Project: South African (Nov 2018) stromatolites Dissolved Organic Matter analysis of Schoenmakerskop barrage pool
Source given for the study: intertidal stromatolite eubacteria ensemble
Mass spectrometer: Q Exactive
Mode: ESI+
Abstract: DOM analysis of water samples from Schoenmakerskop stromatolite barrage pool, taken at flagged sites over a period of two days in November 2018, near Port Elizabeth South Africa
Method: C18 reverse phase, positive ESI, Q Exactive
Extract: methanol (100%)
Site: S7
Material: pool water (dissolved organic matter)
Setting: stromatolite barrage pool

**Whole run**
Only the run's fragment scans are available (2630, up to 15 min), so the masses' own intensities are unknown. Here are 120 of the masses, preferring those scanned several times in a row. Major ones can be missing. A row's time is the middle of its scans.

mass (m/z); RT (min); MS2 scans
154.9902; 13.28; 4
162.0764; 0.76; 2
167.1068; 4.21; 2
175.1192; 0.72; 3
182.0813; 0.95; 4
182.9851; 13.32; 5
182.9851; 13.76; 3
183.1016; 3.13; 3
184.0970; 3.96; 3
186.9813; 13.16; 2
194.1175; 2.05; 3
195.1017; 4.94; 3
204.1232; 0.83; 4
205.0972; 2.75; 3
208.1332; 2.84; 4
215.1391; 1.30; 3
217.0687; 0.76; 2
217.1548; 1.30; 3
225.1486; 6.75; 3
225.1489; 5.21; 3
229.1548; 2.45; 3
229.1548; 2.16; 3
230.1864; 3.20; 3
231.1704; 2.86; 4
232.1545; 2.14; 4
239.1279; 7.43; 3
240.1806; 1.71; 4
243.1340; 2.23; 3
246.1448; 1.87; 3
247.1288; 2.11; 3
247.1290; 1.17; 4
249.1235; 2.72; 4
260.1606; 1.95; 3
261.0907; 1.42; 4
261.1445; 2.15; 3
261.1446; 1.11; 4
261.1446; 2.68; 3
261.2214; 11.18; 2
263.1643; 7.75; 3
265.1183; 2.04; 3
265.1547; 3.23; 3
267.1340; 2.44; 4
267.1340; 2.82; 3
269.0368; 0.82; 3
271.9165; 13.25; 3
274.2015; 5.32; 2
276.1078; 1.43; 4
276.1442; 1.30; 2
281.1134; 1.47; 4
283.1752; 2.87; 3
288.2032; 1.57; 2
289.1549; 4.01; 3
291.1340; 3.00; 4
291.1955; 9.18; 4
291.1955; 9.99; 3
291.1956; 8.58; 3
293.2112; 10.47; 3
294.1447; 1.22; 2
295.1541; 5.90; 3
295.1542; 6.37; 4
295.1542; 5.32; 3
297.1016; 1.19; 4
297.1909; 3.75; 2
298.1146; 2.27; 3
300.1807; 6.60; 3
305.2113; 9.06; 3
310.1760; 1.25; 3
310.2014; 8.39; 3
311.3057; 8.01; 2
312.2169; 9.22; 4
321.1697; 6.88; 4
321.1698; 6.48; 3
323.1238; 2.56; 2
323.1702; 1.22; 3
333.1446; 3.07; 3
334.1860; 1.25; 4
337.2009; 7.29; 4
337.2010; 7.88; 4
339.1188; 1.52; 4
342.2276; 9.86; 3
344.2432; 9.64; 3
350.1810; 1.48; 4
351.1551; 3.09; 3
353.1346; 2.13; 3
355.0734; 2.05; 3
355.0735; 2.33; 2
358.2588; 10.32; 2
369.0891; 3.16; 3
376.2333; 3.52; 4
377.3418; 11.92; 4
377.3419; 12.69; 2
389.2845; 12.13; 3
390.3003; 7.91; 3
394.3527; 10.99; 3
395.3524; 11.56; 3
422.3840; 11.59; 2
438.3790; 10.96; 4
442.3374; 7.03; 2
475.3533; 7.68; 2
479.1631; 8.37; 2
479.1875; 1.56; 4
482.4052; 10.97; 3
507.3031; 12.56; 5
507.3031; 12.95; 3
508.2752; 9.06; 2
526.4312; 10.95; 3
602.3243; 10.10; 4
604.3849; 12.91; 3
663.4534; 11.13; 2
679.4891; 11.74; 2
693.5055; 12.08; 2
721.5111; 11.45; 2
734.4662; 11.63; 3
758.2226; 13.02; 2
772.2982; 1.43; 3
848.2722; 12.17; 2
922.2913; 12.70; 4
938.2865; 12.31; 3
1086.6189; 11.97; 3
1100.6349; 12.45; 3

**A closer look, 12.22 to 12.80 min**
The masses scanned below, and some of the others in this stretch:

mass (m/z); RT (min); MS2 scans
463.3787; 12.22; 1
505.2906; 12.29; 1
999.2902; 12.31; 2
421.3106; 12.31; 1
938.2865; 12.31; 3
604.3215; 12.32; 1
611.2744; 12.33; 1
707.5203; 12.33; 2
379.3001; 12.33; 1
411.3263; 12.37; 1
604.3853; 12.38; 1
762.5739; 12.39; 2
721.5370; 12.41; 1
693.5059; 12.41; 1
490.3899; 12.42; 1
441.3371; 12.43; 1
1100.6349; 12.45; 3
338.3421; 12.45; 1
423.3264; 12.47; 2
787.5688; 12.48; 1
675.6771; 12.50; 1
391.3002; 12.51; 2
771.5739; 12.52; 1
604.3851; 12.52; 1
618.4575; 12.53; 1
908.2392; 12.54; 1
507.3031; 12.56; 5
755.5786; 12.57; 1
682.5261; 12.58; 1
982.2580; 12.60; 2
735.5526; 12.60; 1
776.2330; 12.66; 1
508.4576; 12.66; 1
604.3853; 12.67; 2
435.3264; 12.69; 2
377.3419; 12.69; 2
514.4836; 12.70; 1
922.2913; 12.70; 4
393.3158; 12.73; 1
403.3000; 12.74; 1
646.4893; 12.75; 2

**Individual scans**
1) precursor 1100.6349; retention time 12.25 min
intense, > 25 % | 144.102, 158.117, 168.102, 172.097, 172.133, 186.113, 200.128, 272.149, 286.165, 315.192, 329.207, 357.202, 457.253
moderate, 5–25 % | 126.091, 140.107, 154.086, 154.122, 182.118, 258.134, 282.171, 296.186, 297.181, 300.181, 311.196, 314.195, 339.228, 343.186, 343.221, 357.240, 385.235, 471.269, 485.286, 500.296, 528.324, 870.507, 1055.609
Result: Likely formula C52H86N6O18 ([M+NH4]+, ion C52H90N7O18+). (p = 0.98).
Peaks:
- 126.091 C7H12NO+
- 140.107 C8H14NO+
- 144.102 C7H14NO2+
- 154.086 C8H12NO2+
- 154.122 C9H16NO+
- 158.117 C8H16NO2+
- 168.102 C9H14NO2+
- 172.097 C8H14NO3+
- 172.133 C9H18NO2+
- 182.118 C10H16NO2+
- 186.113 C9H16NO3+
- 200.128 C10H18NO3+
- 258.134 C12H20NO5+
- 272.149 C13H22NO5+
- 286.165 C14H24NO5+
- 297.181 C15H25N2O4+
- 300.181 C15H26NO5+
- 311.196 C16H27N2O4+
- 314.195 C16H28NO5+
- 329.207 C16H29N2O5+
- 343.186 C16H27N2O6+
- 343.221 C15H29N5O4+•
- 357.202 C17H29N2O6+
- 357.240 C19H29N6O+
- 385.235 C20H29N6O2+
- 1055.609 C51H87N6O17+ (loss of CH3NO)

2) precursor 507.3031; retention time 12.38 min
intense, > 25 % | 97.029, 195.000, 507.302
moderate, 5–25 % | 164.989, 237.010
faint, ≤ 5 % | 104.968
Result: Fragments with one fitting formula: 97.029 C5H5O2+. Candidate ion formulas, none certain: C22H43N4O9+, score 0.21. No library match.

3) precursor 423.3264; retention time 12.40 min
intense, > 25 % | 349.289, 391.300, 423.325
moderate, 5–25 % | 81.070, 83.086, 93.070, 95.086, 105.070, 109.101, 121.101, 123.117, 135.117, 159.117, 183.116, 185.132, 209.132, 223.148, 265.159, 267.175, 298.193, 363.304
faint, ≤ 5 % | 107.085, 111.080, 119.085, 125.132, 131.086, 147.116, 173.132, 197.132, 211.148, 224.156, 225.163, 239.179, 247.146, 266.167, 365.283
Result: Likely formula C29H46O4 ([M+H-2H2O]+, ion C29H43O2+). (p = 0.79).
Peaks:
- 81.070 C6H9+
- 83.086 C6H11+
- 93.070 C7H9+
- 95.086 C7H11+
- 105.070 C8H9+
- 107.085 C8H11+
- 109.101 C8H13+
- 111.080 C7H11O+
- 119.085 C9H11+
- 123.117 C9H15+
- 125.132 C9H17+
- 131.086 C10H11+
- 135.117 C10H15+
- 147.116 C11H15+
- 159.117 C12H15+
- 173.132 C13H17+
- 183.116 C14H15+
- 185.132 C14H17+
- 197.132 C15H17+
- 209.132 C16H17+
- 211.148 C16H19+
- 223.148 C17H19+
- 224.156 C17H20+•
- 225.163 C17H21+
- 239.179 C18H23+
- 265.159 C19H21O+
- 266.167 C19H22O+•
- 267.175 C19H23O+
- 298.193 C20H26O2+•
- 349.289 C26H37+ (loss of C3H6O2)
- 363.304 C27H39+ (loss of C2H4O2)
- 365.283 C26H37O+ (loss of C3H6O)
- 391.300 C28H39O+ (loss of CH4O)
- 423.325 C29H43O2+ precursor

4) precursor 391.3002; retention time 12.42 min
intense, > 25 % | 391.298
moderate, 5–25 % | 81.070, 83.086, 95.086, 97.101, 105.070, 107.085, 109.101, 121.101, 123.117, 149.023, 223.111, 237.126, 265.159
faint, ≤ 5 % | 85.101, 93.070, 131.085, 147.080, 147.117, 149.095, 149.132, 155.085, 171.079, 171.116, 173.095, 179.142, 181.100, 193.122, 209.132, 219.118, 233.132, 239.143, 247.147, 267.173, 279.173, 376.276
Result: Ion formula C28H39O+; adduct and structure open. A better scan would help confirm this. (p = 0.90).
Peaks:
- 81.070 C6H9+
- 83.086 C6H11+
- 85.101 C6H13+
- 93.070 C7H9+
- 95.086 C7H11+
- 97.101 C7H13+
- 105.070 C8H9+
- 107.085 C8H11+
- 109.101 C8H13+
- 123.117 C9H15+
- 131.085 C10H11+
- 147.080 C10H11O+
- 147.117 C11H15+
- 149.095 C10H13O+
- 149.132 C11H17+
- 155.085 C12H11+
- 171.116 C13H15+
- 179.142 C12H19O+
- 209.132 C16H17+
- 223.111 C16H15O+
- 233.132 C18H17+
- 239.143 C17H19O+
- 265.159 C19H21O+
- 279.173 C20H23O+
- 376.276 C27H36O+•
- 391.298 C28H39O+ precursor

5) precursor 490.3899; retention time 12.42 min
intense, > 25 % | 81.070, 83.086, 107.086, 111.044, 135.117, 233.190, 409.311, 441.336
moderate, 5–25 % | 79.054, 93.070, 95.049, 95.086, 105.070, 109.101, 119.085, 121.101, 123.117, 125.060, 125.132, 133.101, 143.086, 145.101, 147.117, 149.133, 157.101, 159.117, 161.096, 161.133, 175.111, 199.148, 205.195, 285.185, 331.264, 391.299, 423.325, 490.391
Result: Likely formula C30H48O4 ([M+NH4]+, ion C30H52NO4+). (p = 0.96).
Peaks:
- 79.054 C6H7+
- 81.070 C6H9+
- 83.086 C6H11+
- 93.070 C7H9+
- 95.049 C6H7O+
- 95.086 C7H11+
- 105.070 C8H9+
- 107.086 C8H11+
- 109.101 C8H13+
- 111.044 C6H7O2+
- 119.085 C9H11+
- 123.117 C9H15+
- 125.060 C7H9O2+
- 125.132 C9H17+
- 135.117 C10H15+
- 143.086 C11H11+
- 147.117 C11H15+
- 149.133 C11H17+
- 157.101 C12H13+
- 159.117 C12H15+
- 161.096 C11H13O+
- 161.133 C12H17+
- 175.111 C12H15O+
- 199.148 C15H19+
- 205.195 C15H25+
- 233.190 C16H25O+
- 331.264 C22H35O2+
- 391.299 C28H39O+
- 409.311 C28H41O2+
- 423.325 C29H43O2+
- 441.336 C29H45O3+
- 490.391 C30H52NO4+ precursor

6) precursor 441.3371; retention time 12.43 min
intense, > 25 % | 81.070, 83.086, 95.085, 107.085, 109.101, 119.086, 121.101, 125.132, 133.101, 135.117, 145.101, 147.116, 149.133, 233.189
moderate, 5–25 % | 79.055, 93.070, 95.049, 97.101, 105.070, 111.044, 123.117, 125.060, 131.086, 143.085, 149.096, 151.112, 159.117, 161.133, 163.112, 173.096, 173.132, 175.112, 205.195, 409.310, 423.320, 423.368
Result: Comes out with scan 3, and together they fit one molecule, C29H46O4, as [M+H-2H2O]+ there and [M+H-H2O]+ here. That would make the ion C29H45O3+.
Peaks:
- 79.055 C6H7+
- 81.070 C6H9+
- 83.086 C6H11+
- 93.070 C7H9+
- 95.049 C6H7O+
- 95.085 C7H11+
- 97.101 C7H13+
- 105.070 C8H9+
- 107.085 C8H11+
- 109.101 C8H13+
- 111.044 C6H7O2+
- 119.086 C9H11+
- 123.117 C9H15+
- 125.060 C7H9O2+
- 125.132 C9H17+
- 131.086 C10H11+
- 135.117 C10H15+
- 143.085 C11H11+
- 147.116 C11H15+
- 149.096 C10H13O+
- 149.133 C11H17+
- 151.112 C10H15O+
- 159.117 C12H15+
- 161.133 C12H17+
- 163.112 C11H15O+
- 173.096 C12H13O+
- 173.132 C13H17+
- 175.112 C12H15O+
- 205.195 C15H25+
- 233.189 C16H25O+
- 409.310 C28H41O2+ (loss of CH4O)

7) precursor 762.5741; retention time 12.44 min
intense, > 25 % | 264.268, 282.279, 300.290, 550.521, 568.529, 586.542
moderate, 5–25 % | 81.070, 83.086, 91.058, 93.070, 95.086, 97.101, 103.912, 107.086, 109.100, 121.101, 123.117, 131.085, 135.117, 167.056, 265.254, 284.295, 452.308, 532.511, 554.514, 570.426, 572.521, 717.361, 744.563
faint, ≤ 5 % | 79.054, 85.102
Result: Ion formula probably C41H80NO11+. (p = 0.54).
Peaks:
- 79.054 C6H7+
- 81.070 C6H9+
- 83.086 C6H11+
- 85.102 C6H13+
- 93.070 C7H9+
- 95.086 C7H11+
- 97.101 C7H13+
- 107.086 C8H11+
- 109.100 C8H13+
- 123.117 C9H15+
- 131.085 C10H11+
- 135.117 C10H15+
- 167.056 C5H11O6+
- 264.268 C18H34N+
- 282.279 C18H36NO+
- 284.295 C18H38NO+
- 300.290 C18H38NO2+
- 550.521 C35H68NO3+
- 554.514 C34H68NO4+
- 568.529 C35H70NO4+
- 586.542 C35H72NO5+
- 744.563 C41H78NO10+ (loss of H2O)

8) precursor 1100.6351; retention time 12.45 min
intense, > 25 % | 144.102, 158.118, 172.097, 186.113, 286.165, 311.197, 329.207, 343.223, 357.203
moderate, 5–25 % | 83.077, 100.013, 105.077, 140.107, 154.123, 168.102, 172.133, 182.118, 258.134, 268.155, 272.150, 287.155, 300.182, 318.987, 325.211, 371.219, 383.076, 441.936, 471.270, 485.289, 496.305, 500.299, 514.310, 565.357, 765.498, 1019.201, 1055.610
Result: Likely formula C52H86N6O18 ([M+NH4]+, ion C52H90N7O18+). (p = 0.98).
Peaks:
- 140.107 C8H14NO+
- 144.102 C7H14NO2+
- 154.123 C9H16NO+
- 158.118 C8H16NO2+
- 168.102 C9H14NO2+
- 172.097 C8H14NO3+
- 172.133 C9H18NO2+
- 182.118 C10H16NO2+
- 186.113 C9H16NO3+
- 286.165 C14H24NO5+
- 300.182 C16H22N5O+
- 311.197 C16H27N2O4+
- 325.211 C17H29N2O4+
- 357.203 C18H25N6O2+
- 371.219 C19H27N6O2+
- 485.289 C29H41O6+
- 496.305 C30H42NO5+
- 514.310 C37H40NO+
- 1055.610 C51H87N6O17+ (loss of CH3NO)

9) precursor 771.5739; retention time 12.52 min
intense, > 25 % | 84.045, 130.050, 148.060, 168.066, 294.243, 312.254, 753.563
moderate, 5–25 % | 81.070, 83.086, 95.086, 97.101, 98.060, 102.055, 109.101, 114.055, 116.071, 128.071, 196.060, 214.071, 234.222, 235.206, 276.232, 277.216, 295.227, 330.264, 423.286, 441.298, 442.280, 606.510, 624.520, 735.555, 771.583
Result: Likely formula C42H78N2O10 ([M+H]+, ion C42H79N2O10+). (p = 0.79).
Peaks:
- 81.070 C6H9+
- 83.086 C6H11+
- 84.045 C4H6NO+
- 95.086 C7H11+
- 97.101 C7H13+
- 98.060 C5H8NO+
- 102.055 C4H8NO2+
- 109.101 C8H13+
- 114.055 C5H8NO2+
- 116.071 C5H10NO2+
- 128.071 C6H10NO2+
- 130.050 C5H8NO3+
- 148.060 C5H10NO4+
- 168.066 C8H10NO3+
- 196.060 C9H10NO4+
- 214.071 C9H12NO5+
- 234.222 C16H28N+
- 235.206 C16H27O+
- 276.232 C18H30NO+
- 277.216 C18H29O2+
- 294.243 C18H32NO2+
- 295.227 C18H31O3+
- 312.254 C18H34NO3+
- 330.264 C18H36NO4+
- 423.286 C23H39N2O5+
- 442.280 C23H40NO7+
- 606.510 C37H68NO5+
- 624.520 C37H70NO6+
- 753.563 C42H77N2O9+ (loss of H2O)

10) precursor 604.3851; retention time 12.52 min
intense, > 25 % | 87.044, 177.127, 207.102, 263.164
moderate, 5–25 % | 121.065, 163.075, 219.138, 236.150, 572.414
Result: Likely Cc1cc(CCC(=O)OCCOCCOCCOC(=O)CCc2cc(C)c(O)c(C(C)(C)C)c2)cc(C(C)(C)C)c1O (C34H50O8, [M+NH4]+). (p = 0.83).
Structure candidates for C34H50O8 [M+NH4]+, most likely first:
- Cc1cc(CCC(=O)OCCOCCOCCOC(=O)CCc2cc(C)c(O)c(C(C)(C)C)c2)cc(C(C)(C)C)c1O (0.83)
- none of these (0.17)
Peaks:
- 87.044 C4H7O2+
- 121.065 C8H9O+
- 163.075 C10H11O2+
- 177.127 C12H17O+ from *Cc1cc(C)c(O)c(C(C)(C)C)c1
- 207.102 C12H15O3+
- 219.138 C14H19O2+ from *C(=O)CCc1cc(C)c(O)c(C(C)(C)C)c1
- 236.150 C10H22NO5+
- 263.164 C16H23O3+ from *CCOC(=O)CCc1cc(C)c(O)c(C(C)(C)C)c1

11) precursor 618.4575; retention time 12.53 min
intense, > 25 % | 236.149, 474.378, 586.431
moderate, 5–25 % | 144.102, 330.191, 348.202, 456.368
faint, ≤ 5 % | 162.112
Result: Neutral losses: CH4O to 586.431. Candidate ion formulas, none certain: C33H64NO9+, score 0.84. If C33H64NO9+: fragments: 586.431 C32H60NO8+, 474.378 C26H52NO6+, 456.368 C26H50NO5+, 348.202 C16H30NO7+, 330.191 C16H28NO6+, 236.149 C10H22NO5+, 162.112 C7H16NO3+. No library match.

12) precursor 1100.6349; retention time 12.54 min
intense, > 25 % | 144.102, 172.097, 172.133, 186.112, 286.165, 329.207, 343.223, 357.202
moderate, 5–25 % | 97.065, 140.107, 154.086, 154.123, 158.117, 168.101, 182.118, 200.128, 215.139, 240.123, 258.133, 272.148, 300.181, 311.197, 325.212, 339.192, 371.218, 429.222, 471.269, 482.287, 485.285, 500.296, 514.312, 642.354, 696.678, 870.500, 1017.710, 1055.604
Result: Likely formula C52H86N6O18 ([M+NH4]+, ion C52H90N7O18+). (p = 0.99). Class: Peptidomimetics.
Peaks:
- 97.065 C6H9O+
- 140.107 C8H14NO+
- 144.102 C7H14NO2+
- 154.086 C8H12NO2+
- 154.123 C9H16NO+
- 158.117 C8H16NO2+
- 168.101 C9H14NO2+
- 172.097 C8H14NO3+
- 172.133 C9H18NO2+
- 182.118 C10H16NO2+
- 186.112 C9H16NO3+
- 200.128 C10H18NO3+
- 215.139 C10H19N2O3+
- 240.123 C12H18NO4+
- 258.133 C12H20NO5+
- 300.181 C15H26NO5+
- 325.212 C17H29N2O4+
- 357.202 C17H29N2O6+
- 482.287 C25H36N7O3+
- 485.285 C24H41N2O8+
- 642.354 C26H52N5O13+
- 870.500 C37H72N7O16+

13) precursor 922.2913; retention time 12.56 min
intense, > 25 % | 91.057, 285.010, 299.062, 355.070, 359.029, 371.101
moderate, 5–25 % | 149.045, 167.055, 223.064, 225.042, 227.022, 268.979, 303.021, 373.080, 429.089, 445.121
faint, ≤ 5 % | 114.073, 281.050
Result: Likely siloxane background ion. (p = 0.95)

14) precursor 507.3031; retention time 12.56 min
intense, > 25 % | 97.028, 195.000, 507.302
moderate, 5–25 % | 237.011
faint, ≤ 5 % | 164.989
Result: Fragments with one fitting formula: 97.028 C5H5O2+. Candidate ion formulas, none certain: C22H43N4O9+, score 0.20. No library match.

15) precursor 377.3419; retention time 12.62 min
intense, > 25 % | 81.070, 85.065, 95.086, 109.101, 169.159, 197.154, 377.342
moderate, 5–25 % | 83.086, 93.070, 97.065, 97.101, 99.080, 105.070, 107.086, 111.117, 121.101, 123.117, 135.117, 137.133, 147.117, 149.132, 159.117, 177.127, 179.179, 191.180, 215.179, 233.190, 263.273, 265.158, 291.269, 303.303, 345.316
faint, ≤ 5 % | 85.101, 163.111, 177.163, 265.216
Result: Ion formula probably C25H45O2+. (p = 0.75).
Peaks:
- 81.070 C6H9+
- 83.086 C6H11+
- 85.065 C5H9O+
- 85.101 C6H13+
- 93.070 C7H9+
- 95.086 C7H11+
- 97.065 C6H9O+
- 97.101 C7H13+
- 99.080 C6H11O+
- 105.070 C8H9+
- 107.086 C8H11+
- 109.101 C8H13+
- 111.117 C8H15+
- 123.117 C9H15+
- 135.117 C10H15+
- 137.133 C10H17+
- 147.117 C11H15+
- 149.132 C11H17+
- 159.117 C12H15+
- 163.111 C11H15O+
- 169.159 C11H21O+
- 177.127 C12H17O+
- 177.163 C13H21+
- 179.179 C13H23+
- 191.180 C14H23+
- 197.154 C12H21O2+
- 233.190 C16H25O+
- 263.273 C19H35+
- 265.216 C17H29O2+
- 291.269 C20H35O+ (loss of C5H10O)
- 303.303 C22H39+ (loss of C3H6O2)
- 377.342 C25H45O2+ precursor

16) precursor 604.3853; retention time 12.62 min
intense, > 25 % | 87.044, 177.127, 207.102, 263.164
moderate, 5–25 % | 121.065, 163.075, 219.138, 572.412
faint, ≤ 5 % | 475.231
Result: Likely Cc1cc(CCC(=O)OCCOCCOCCOC(=O)CCc2cc(C)c(O)c(C(C)(C)C)c2)cc(C(C)(C)C)c1O (C34H50O8, [M+NH4]+). (p = 0.83). Class: Benzene and substituted derivatives.
Structure candidates for C34H50O8 [M+NH4]+, most likely first:
- Cc1cc(CCC(=O)OCCOCCOCCOC(=O)CCc2cc(C)c(O)c(C(C)(C)C)c2)cc(C(C)(C)C)c1O (0.83)
- none of these (0.17)
Peaks:
- 87.044 C4H7O2+
- 121.065 C8H9O+
- 163.075 C10H11O2+
- 177.127 C12H17O+ from *Cc1cc(C)c(O)c(C(C)(C)C)c1
- 207.102 C12H15O3+
- 219.138 C14H19O2+ from *C(=O)CCc1cc(C)c(O)c(C(C)(C)C)c1
- 263.164 C16H23O3+ from *CCOC(=O)CCc1cc(C)c(O)c(C(C)(C)C)c1
- 475.231 C26H35O8+

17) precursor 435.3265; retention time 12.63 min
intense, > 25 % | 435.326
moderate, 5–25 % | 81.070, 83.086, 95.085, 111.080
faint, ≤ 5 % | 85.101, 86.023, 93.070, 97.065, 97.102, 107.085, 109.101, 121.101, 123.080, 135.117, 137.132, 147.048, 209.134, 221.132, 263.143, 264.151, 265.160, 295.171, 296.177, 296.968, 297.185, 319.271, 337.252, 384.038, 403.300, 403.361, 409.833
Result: Ion formula probably C30H43O2+. A better scan would help confirm this. (p = 0.73).
Peaks:
- 81.070 C6H9+
- 83.086 C6H11+
- 85.101 C6H13+
- 93.070 C7H9+
- 95.085 C7H11+
- 97.065 C6H9O+
- 97.102 C7H13+
- 107.085 C8H11+
- 109.101 C8H13+
- 111.080 C7H11O+
- 135.117 C10H15+
- 137.132 C10H17+
- 221.132 C17H17+
- 263.143 C19H19O+
- 296.177 C20H24O2+•
- 297.185 C20H25O2+
- 337.252 C24H33O+ (loss of C6H10O)
- 403.300 C29H39O+ (loss of CH4O)
- 435.326 C30H43O2+ precursor

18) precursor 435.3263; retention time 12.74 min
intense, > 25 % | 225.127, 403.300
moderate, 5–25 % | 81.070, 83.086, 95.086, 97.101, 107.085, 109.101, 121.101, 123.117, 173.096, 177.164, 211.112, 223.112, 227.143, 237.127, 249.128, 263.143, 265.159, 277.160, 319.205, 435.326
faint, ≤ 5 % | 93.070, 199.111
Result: Ion formula probably C30H43O2+. (p = 0.76).
Peaks:
- 81.070 C6H9+
- 83.086 C6H11+
- 93.070 C7H9+
- 95.086 C7H11+
- 97.101 C7H13+
- 107.085 C8H11+
- 109.101 C8H13+
- 123.117 C9H15+
- 173.096 C12H13O+
- 177.164 C13H21+
- 199.111 C14H15O+
- 211.112 C15H15O+
- 223.112 C16H15O+
- 225.127 C16H17O+
- 227.143 C16H19O+
- 237.127 C17H17O+
- 249.128 C18H17O+
- 263.143 C19H19O+
- 265.159 C19H21O+
- 277.160 C20H21O+
- 319.205 C23H27O+
- 403.300 C29H39O+ (loss of CH4O)
- 435.326 C30H43O2+ precursor

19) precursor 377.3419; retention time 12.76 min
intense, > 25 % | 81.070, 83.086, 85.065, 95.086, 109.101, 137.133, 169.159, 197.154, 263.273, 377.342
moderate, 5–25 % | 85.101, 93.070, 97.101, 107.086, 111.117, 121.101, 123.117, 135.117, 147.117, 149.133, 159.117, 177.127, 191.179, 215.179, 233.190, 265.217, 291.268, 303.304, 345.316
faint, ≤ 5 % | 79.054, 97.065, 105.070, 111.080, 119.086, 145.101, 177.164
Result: Ion formula probably C25H45O2+. (p = 0.75).
Peaks:
- 79.054 C6H7+
- 81.070 C6H9+
- 83.086 C6H11+
- 85.065 C5H9O+
- 85.101 C6H13+
- 93.070 C7H9+
- 95.086 C7H11+
- 97.065 C6H9O+
- 97.101 C7H13+
- 105.070 C8H9+
- 107.086 C8H11+
- 109.101 C8H13+
- 111.080 C7H11O+
- 111.117 C8H15+
- 119.086 C9H11+
- 123.117 C9H15+
- 135.117 C10H15+
- 137.133 C10H17+
- 147.117 C11H15+
- 149.133 C11H17+
- 159.117 C12H15+
- 169.159 C11H21O+
- 177.127 C12H17O+
- 177.164 C13H21+
- 191.179 C14H23+
- 197.154 C12H21O2+
- 233.190 C16H25O+
- 263.273 C19H35+
- 265.217 C17H29O2+
- 291.268 C20H35O+ (loss of C5H10O)
- 303.304 C22H39+ (loss of C3H6O2)
- 377.342 C25H45O2+ precursor

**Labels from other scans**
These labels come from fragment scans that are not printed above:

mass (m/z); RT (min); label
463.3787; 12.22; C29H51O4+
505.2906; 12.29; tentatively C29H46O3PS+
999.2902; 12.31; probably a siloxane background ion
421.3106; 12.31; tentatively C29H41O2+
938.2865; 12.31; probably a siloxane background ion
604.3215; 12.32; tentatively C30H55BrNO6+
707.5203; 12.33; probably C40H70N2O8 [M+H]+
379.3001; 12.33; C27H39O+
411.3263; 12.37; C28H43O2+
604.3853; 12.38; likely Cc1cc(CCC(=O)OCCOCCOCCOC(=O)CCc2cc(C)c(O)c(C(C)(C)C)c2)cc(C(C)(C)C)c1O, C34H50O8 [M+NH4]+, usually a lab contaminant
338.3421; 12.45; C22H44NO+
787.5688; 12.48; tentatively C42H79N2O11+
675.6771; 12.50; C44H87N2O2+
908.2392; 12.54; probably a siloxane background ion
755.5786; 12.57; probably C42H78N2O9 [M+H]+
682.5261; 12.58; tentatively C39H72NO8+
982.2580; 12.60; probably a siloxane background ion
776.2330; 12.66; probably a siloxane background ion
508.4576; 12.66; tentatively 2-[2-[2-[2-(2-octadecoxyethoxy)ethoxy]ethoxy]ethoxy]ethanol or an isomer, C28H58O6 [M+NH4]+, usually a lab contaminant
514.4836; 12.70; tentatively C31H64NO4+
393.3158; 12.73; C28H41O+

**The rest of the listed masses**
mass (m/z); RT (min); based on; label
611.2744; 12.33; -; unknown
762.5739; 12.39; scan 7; tentatively C41H80NO11+
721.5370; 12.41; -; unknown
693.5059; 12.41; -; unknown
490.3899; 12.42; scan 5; probably C30H48O4 [M+NH4]+
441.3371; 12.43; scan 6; C29H45O3+
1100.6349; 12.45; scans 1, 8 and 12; probably C52H86N6O18 [M+NH4]+
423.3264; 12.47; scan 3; probably C29H46O4 [M+H-2H2O]+
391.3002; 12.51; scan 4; probably C28H39O+
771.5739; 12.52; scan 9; probably C42H78N2O10 [M+H]+
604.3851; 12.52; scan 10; likely Cc1cc(CCC(=O)OCCOCCOCCOC(=O)CCc2cc(C)c(O)c(C(C)(C)C)c2)cc(C(C)(C)C)c1O, C34H50O8 [M+NH4]+, usually a lab contaminant
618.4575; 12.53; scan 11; unknown
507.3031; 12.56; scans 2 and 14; unknown
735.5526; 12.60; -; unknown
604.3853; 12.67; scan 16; likely Cc1cc(CCC(=O)OCCOCCOCCOC(=O)CCc2cc(C)c(O)c(C(C)(C)C)c2)cc(C(C)(C)C)c1O, C34H50O8 [M+NH4]+, usually a lab contaminant
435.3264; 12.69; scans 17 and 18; tentatively C30H43O2+
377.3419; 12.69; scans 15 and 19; tentatively C25H45O2+
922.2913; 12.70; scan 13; probably a siloxane background ion
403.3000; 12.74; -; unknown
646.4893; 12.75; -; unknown